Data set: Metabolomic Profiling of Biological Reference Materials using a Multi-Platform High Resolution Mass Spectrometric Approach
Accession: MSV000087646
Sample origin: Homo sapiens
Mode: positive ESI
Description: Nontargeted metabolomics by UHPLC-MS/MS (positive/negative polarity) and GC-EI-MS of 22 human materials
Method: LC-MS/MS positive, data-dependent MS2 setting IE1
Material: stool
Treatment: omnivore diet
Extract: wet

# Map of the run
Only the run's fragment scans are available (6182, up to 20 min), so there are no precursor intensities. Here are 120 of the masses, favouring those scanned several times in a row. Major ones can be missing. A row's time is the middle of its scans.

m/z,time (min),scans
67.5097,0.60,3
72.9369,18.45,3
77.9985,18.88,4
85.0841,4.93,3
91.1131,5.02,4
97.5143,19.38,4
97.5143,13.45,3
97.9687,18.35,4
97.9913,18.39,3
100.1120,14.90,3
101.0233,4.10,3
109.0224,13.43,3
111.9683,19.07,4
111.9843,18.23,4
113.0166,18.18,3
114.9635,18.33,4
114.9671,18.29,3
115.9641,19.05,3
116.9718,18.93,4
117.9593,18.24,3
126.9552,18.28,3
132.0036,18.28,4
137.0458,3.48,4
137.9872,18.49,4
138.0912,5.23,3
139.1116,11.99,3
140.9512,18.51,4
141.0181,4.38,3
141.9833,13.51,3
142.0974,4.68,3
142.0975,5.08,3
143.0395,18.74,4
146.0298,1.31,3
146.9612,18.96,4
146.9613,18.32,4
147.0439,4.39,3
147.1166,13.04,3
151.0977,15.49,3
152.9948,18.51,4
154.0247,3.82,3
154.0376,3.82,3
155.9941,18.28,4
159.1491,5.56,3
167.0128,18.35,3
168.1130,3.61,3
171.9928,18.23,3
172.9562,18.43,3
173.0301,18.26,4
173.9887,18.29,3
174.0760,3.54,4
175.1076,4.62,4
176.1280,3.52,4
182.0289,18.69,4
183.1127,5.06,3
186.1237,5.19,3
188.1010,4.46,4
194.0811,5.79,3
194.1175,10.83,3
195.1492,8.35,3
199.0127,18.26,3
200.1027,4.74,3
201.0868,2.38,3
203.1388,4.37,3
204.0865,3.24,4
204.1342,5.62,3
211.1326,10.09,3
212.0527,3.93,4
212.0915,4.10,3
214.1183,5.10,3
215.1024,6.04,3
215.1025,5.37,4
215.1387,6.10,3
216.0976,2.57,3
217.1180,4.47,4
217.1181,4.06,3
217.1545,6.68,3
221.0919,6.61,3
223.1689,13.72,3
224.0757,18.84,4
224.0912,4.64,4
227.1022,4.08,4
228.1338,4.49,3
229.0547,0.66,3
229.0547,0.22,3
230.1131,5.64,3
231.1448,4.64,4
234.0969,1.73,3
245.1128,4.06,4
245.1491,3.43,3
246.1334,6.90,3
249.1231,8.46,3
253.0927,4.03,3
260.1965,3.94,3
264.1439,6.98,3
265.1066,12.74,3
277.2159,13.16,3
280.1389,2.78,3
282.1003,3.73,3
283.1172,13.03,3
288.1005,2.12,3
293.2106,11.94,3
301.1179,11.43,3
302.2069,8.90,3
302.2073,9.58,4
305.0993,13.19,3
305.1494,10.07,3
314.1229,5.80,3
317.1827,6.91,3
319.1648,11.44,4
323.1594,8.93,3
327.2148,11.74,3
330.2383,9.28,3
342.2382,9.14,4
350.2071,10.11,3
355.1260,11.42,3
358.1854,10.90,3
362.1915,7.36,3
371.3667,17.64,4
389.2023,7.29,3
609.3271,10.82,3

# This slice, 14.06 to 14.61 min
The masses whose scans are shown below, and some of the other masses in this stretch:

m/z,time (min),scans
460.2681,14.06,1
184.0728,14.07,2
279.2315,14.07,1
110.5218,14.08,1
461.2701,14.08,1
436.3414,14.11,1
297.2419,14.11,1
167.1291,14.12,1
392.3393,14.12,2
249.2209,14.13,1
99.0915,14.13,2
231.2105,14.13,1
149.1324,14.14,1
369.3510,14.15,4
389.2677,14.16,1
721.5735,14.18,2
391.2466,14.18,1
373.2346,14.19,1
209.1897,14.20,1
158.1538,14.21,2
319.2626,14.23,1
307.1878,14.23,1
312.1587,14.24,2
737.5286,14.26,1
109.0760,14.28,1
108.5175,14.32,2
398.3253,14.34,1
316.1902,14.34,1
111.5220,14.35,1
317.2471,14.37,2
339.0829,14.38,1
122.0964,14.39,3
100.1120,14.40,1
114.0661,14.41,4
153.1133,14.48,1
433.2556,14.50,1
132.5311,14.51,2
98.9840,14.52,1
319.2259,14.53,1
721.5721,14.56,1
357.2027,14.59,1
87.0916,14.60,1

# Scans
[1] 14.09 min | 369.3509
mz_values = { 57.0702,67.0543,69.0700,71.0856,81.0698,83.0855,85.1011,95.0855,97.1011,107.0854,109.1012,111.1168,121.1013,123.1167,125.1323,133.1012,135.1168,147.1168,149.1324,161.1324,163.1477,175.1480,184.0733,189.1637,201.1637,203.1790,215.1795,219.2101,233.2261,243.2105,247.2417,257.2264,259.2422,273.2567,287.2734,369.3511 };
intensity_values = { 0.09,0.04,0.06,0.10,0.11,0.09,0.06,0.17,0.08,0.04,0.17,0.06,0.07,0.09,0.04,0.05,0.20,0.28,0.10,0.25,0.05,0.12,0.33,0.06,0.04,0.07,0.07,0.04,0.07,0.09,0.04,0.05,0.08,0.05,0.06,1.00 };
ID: Low-mass fragments fit 163.1477 C12H19+, 161.1324 C12H17+, 149.1324 C11H17+, 147.1168 C11H15+, 135.1168 C10H15+, 133.1012 C10H13+, 125.1323 C9H17+, 123.1167 C9H15+, 121.1013 C9H13+, 111.1168 C8H15+, 109.1012 C8H13+, 107.0854 C8H11+, 97.1011 C7H13+, 95.0855 C7H11+, 85.1011 C6H13+, 83.0855 C6H11+, 81.0698 C6H9+, 71.0856 C5H11+, 69.0700 C5H9+, 67.0543 C5H7+, 57.0702 C4H9+.

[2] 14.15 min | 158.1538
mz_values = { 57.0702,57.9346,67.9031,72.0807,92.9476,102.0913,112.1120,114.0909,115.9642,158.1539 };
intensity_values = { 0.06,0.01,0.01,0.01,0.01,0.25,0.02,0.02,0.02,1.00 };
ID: Likely formula C9H19NO ([M+H]+, ion C9H20NO+). Confidence 0.80.
Peak assignments:
- 57.0702 C4H9+ (C5H11NO lost)
- 72.0807 C4H10N+ (C5H10O lost)
- 102.0913 C5H12NO+ (C4H8 lost)
- 112.1120 C7H14N+ (C2H6O lost)
- 114.0909 C6H12NO+ (C3H8 lost)
- 158.1539 precursor

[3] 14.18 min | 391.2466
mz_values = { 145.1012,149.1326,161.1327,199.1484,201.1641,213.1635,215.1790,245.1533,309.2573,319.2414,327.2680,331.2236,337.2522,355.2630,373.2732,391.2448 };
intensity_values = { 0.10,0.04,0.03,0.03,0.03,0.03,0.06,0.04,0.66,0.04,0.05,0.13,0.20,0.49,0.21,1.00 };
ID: Low-mass fragments fit 149.1326 C11H17+, 145.1012 C11H13+.

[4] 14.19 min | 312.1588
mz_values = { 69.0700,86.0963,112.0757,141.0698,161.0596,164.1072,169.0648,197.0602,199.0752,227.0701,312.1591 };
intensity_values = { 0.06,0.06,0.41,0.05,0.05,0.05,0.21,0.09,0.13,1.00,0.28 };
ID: Likely Piperettine, O=C(C=CC=CC=Cc1ccc2c(c1)OCO2)N1CCCCC1 (C19H21NO3, [M+H]+). Confidence 0.72. Likely class: Benzodioxoles.
Peak assignments:
- 69.0700 C5H9+
- 86.0963 C5H12N+ (*N1CCCCC1)
- 112.0757 C6H10NO+ (*C(=O)N1CCCCC1)
- 141.0698 C11H9+ (C8H13NO3 lost)
- 161.0596 C10H9O2+ (C9H13NO lost)
- 164.1072 C10H14NO+ (*C=CC=CC(=O)N1CCCCC1)
- 169.0648 C12H9O+ (C7H13NO2 lost)
- 197.0602 C13H9O2+ (C6H13NO lost)
- 199.0752 C13H11O2+ (*C=CC=CC=Cc1ccc2c(c1)OCO2)
- 227.0701 C14H11O3+ (*C(=O)C=CC=CC=Cc1ccc2c(c1)OCO2)
- 312.1591 precursor
Chance of each structure for C19H21NO3 [M+H]+:
- Piperettine, O=C(C=CC=CC=Cc1ccc2c(c1)OCO2)N1CCCCC1 (0.72)
- other (0.28)

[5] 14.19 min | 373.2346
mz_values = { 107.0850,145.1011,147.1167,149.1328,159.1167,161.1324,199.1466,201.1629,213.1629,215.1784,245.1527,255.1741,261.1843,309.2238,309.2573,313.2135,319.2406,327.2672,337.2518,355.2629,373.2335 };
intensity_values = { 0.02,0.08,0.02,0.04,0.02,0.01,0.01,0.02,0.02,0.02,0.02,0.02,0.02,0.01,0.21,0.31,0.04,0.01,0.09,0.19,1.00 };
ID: Tentative composition C21H34NaO4+. Another ion of the same compound would help confirm this.

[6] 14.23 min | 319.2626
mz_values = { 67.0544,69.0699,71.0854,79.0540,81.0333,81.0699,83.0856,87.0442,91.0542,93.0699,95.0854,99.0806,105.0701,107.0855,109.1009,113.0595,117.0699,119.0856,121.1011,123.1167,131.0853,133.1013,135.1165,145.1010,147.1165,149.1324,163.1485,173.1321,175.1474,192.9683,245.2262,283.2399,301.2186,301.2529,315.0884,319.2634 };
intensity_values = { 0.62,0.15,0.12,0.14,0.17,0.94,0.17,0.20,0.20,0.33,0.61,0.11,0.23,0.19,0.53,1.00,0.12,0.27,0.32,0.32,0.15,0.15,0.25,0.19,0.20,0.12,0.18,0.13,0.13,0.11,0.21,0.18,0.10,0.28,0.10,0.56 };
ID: The ion is C21H35O2+. Confidence 1.00.
Peak assignments:
- 67.0544 C5H7+
- 69.0699 C5H9+
- 71.0854 C5H11+
- 79.0540 C6H7+
- 81.0333 C5H5O+
- 81.0699 C6H9+
- 83.0856 C6H11+
- 87.0442 C4H7O2+
- 91.0542 C7H7+
- 93.0699 C7H9+
- 95.0854 C7H11+
- 99.0806 C6H11O+
- 105.0701 C8H9+
- 107.0855 C8H11+
- 109.1009 C8H13+
- 113.0595 C6H9O2+
- 117.0699 C9H9+
- 119.0856 C9H11+
- 121.1011 C9H13+ (C12H22O2 lost)
- 123.1167 C9H15+ (C12H20O2 lost)
- 131.0853 C10H11+ (C11H24O2 lost)
- 133.1013 C10H13+ (C11H22O2 lost)
- 135.1165 C10H15+ (C11H20O2 lost)
- 145.1010 C11H13+ (C10H22O2 lost)
- 147.1165 C11H15+ (C10H20O2 lost)
- 149.1324 C11H17+ (C10H18O2 lost)
- 163.1485 C12H19+ (C9H16O2 lost)
- 173.1321 C13H17+ (C8H18O2 lost)
- 175.1474 C13H19+ (C8H16O2 lost)
- 245.2262 C18H29+ (C3H6O2 lost)
- 301.2529 C21H33O+ (H2O lost)
- 319.2634 precursor

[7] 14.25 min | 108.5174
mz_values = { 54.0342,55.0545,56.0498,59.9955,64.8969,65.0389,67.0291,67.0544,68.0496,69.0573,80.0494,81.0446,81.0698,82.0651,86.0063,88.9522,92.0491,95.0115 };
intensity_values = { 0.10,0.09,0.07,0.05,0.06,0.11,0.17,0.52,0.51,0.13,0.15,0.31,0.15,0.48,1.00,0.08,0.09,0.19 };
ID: Not annotated.

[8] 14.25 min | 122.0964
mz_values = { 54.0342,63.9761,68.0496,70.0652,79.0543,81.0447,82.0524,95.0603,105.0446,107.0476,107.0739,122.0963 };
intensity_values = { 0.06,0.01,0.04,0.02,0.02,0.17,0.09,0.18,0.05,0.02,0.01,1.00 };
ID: Tentative composition C8H12N+. A better scan would help confirm this.

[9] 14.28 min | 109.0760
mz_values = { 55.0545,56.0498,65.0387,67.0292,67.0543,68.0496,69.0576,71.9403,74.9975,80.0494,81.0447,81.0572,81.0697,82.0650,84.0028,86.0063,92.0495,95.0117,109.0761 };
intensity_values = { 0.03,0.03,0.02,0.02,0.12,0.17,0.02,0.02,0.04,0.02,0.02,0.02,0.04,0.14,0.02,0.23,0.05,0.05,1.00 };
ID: The ion is C6H9N2+. Confidence 1.00. Likely class: Diazines.
Peak assignments:
- 55.0545 C4H7+ (C2H2N2 lost)
- 56.0498 C3H6N+ (C3H3N lost)
- 65.0387 C5H5+ (CH4N2 lost)
- 67.0292 C3H3N2+ (C3H6 lost)
- 67.0543 C5H7+ (CH2N2 lost)
- 68.0496 C4H6N+ (C2H3N lost)
- 80.0494 C5H6N+ (CH3N lost)
- 81.0447 C4H5N2+ (C2H4 lost)
- 82.0650 C5H8N+ (HCN lost)
- 92.0495 C6H6N+ (NH3 lost)
- 109.0761 precursor

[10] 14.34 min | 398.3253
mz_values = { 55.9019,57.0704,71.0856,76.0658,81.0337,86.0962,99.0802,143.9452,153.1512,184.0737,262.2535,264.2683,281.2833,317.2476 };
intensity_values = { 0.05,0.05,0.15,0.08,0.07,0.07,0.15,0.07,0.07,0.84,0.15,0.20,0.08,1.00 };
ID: Low-mass fragments fit 99.0802 C6H11O+, 86.0962 C5H12N+, 81.0337 C5H5O+, 71.0856 C5H11+, 57.0704 C4H9+.

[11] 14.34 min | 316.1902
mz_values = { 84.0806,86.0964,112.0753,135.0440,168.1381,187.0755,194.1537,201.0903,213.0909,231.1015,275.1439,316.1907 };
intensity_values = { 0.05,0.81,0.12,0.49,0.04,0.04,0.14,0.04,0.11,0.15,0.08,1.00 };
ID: Tentative: piperettine (C19H25NO3, [M+H]+), O=C(CCCCC=Cc1ccc2c(c1)OCO2)N1CCCCC1, or a close isomer. Compound class: Organoheterocyclic compounds / Benzodioxoles.
Peak assignments:
- 84.0806 C5H10N+
- 86.0964 C5H12N+
- 112.0753 C6H10NO+
- 135.0440 C8H7O2+ (C11H19NO lost)
- 187.0755 C12H11O2+ (C7H15NO lost)
- 194.1537 C12H20NO+ (C7H6O2 lost)
- 213.0909 C14H13O2+ (C5H13NO lost)
- 231.1015 C14H15O3+ (C5H11N lost)
- 316.1907 precursor

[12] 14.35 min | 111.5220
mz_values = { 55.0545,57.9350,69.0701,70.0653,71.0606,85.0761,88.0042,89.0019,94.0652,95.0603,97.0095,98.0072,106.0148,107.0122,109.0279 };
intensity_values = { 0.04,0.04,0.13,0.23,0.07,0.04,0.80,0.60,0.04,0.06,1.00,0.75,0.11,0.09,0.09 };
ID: Unknown.

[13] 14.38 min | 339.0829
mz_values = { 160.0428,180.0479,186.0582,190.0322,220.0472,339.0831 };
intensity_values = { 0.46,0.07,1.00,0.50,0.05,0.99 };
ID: Tentatively Pyochelin Methyl Ester, COC(=O)C1CSC(C2CSC(c3ccccc3O)=N2)N1C (C15H18N2O3S2, [M+H]+). Confidence 0.53.
Peak assignments:
- 160.0428 C6H10NO2S+ (C9H9NOS lost)
- 180.0479 C9H10NOS+ (C6H9NO2S lost)
- 186.0582 C8H12NO2S+ (C7H7NOS lost)
- 190.0322 C10H8NOS+ (C5H11NO2S lost)
- 339.0831 precursor
Chance of each structure for C15H18N2O3S2 [M+H]+:
- Pyochelin Methyl Ester, COC(=O)C1CSC(C2CSC(c3ccccc3O)=N2)N1C (0.53)
- Thiazostatin B, CN1C(C2CSC(c3ccccc3O)=N2)SCC1(C)C(=O)O (0.22)
- other (0.25)

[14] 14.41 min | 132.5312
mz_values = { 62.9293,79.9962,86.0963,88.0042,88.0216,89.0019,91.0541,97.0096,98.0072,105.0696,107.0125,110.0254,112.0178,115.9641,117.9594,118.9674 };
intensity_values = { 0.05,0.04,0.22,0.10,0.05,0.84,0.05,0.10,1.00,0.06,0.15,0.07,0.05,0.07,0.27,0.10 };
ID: Not annotated.

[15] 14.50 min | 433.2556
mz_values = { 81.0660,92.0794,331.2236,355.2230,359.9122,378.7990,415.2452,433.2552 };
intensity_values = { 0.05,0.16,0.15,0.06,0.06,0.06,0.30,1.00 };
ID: The ion is C23H38NaO6+. Confidence 0.91.
Peak assignments:
- 331.2236 C19H32NaO3+ (C4H6O3 lost)
- 355.2230 C21H32NaO3+ (C2H6O3 lost)
- 415.2452 C23H36NaO5+ (H2O lost)
- 433.2552 precursor

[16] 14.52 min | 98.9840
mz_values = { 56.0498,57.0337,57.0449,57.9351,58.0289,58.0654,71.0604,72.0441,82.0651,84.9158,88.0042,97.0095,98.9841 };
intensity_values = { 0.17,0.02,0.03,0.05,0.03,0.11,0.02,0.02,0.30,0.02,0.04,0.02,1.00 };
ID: Tentative composition H4O4P+. Possibly formed in the source.

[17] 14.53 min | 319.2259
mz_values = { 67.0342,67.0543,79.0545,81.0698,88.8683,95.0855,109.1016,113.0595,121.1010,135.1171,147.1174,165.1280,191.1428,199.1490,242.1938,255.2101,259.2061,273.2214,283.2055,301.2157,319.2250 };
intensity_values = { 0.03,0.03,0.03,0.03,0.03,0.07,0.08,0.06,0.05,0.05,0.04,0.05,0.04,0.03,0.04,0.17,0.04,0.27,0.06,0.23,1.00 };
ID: Likely formula C20H30O3 ([M+H]+, ion C20H31O3+). Confidence 0.91. Likely class: Prenol lipids.
Peak assignments:
- 67.0543 C5H7+
- 79.0545 C6H7+
- 81.0698 C6H9+
- 95.0855 C7H11+
- 109.1016 C8H13+
- 113.0595 C6H9O2+
- 121.1010 C9H13+ (C11H18O3 lost)
- 135.1171 C10H15+ (C10H16O3 lost)
- 147.1174 C11H15+ (C9H16O3 lost)
- 165.1280 C11H17O+ (C9H14O2 lost)
- 191.1428 C13H19O+ (C7H12O2 lost)
- 255.2101 C19H27+ (CH2O2 + H2O lost)
- 259.2061 C18H27O+ (C2H4O2 lost)
- 273.2214 C19H29O+ (CH2O2 lost)
- 283.2055 C20H27O+ (2 H2O lost)
- 301.2157 C20H29O2+ (H2O lost)
- 319.2250 precursor
Chance of each structure for C20H30O3 [M+H]+:
- Steviol, C=C1CC23CCC4C(C)(C(=O)O)CCCC4(C)C2CCC1(O)C3 (0.48)
- Isosteviol, CC12CCC3C(CCC4C(C)(C(=O)O)CCCC34C)(CC1=O)C2 (0.29)
- CC12CCC3C(CCC4C(C)(C(=O)O)CCCC43C)(C1)C(=O)C2 (0.04)
- C=C1CC23CCC4C(C(=O)O)CCCC4(C)C2CCC1(O)CC3 (0.04)
- other (0.15)

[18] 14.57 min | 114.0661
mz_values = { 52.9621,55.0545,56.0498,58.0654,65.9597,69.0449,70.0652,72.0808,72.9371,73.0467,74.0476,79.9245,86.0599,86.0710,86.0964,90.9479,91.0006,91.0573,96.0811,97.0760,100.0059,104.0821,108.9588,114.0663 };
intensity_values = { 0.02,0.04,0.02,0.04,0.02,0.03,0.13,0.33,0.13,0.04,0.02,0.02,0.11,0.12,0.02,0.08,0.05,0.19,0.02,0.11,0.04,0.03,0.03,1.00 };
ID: The ion is C4H8N3O+. A better scan would help confirm this.

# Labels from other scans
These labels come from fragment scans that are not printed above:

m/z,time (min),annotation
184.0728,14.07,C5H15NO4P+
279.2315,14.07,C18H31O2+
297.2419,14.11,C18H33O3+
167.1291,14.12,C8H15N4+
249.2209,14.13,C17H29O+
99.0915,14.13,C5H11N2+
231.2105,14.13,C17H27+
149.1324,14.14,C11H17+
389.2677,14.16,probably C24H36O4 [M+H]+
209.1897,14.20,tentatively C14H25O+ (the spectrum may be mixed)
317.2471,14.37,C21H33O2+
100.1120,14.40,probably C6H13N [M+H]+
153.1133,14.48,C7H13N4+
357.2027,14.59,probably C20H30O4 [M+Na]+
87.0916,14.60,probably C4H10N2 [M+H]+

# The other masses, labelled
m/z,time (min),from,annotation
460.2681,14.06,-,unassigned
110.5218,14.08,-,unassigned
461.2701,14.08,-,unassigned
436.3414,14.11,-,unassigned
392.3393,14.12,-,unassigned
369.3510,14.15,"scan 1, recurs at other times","unassigned (perhaps background, or a peak's tail)"
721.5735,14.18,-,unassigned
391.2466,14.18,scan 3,unassigned
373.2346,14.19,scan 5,tentatively C21H34NaO4+
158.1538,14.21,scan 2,probably C9H19NO [M+H]+
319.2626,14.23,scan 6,C21H35O2+
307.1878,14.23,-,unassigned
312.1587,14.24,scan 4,"likely Piperettine, C19H21NO3 [M+H]+"
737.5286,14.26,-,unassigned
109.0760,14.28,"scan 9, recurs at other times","C6H9N2+ (perhaps background, or a peak's tail)"
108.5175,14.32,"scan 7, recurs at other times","unassigned (perhaps background, or a peak's tail)"
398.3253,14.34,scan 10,unassigned
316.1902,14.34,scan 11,"tentatively piperettine or an isomer, C19H25NO3 [M+H]+"
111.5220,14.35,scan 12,unassigned
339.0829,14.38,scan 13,"tentatively Pyochelin Methyl Ester, C15H18N2O3S2 [M+H]+"
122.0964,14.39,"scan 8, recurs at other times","tentatively C8H12N+ (perhaps background, or a peak's tail)"
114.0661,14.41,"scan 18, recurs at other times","probably C4H8N3O+ (perhaps background, or a peak's tail)"
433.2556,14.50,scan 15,C23H38NaO6+
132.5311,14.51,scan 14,unassigned
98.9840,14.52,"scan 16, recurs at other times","tentatively H4O4P+ (perhaps background, or a peak's tail)"
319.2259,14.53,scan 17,probably C20H30O3 [M+H]+
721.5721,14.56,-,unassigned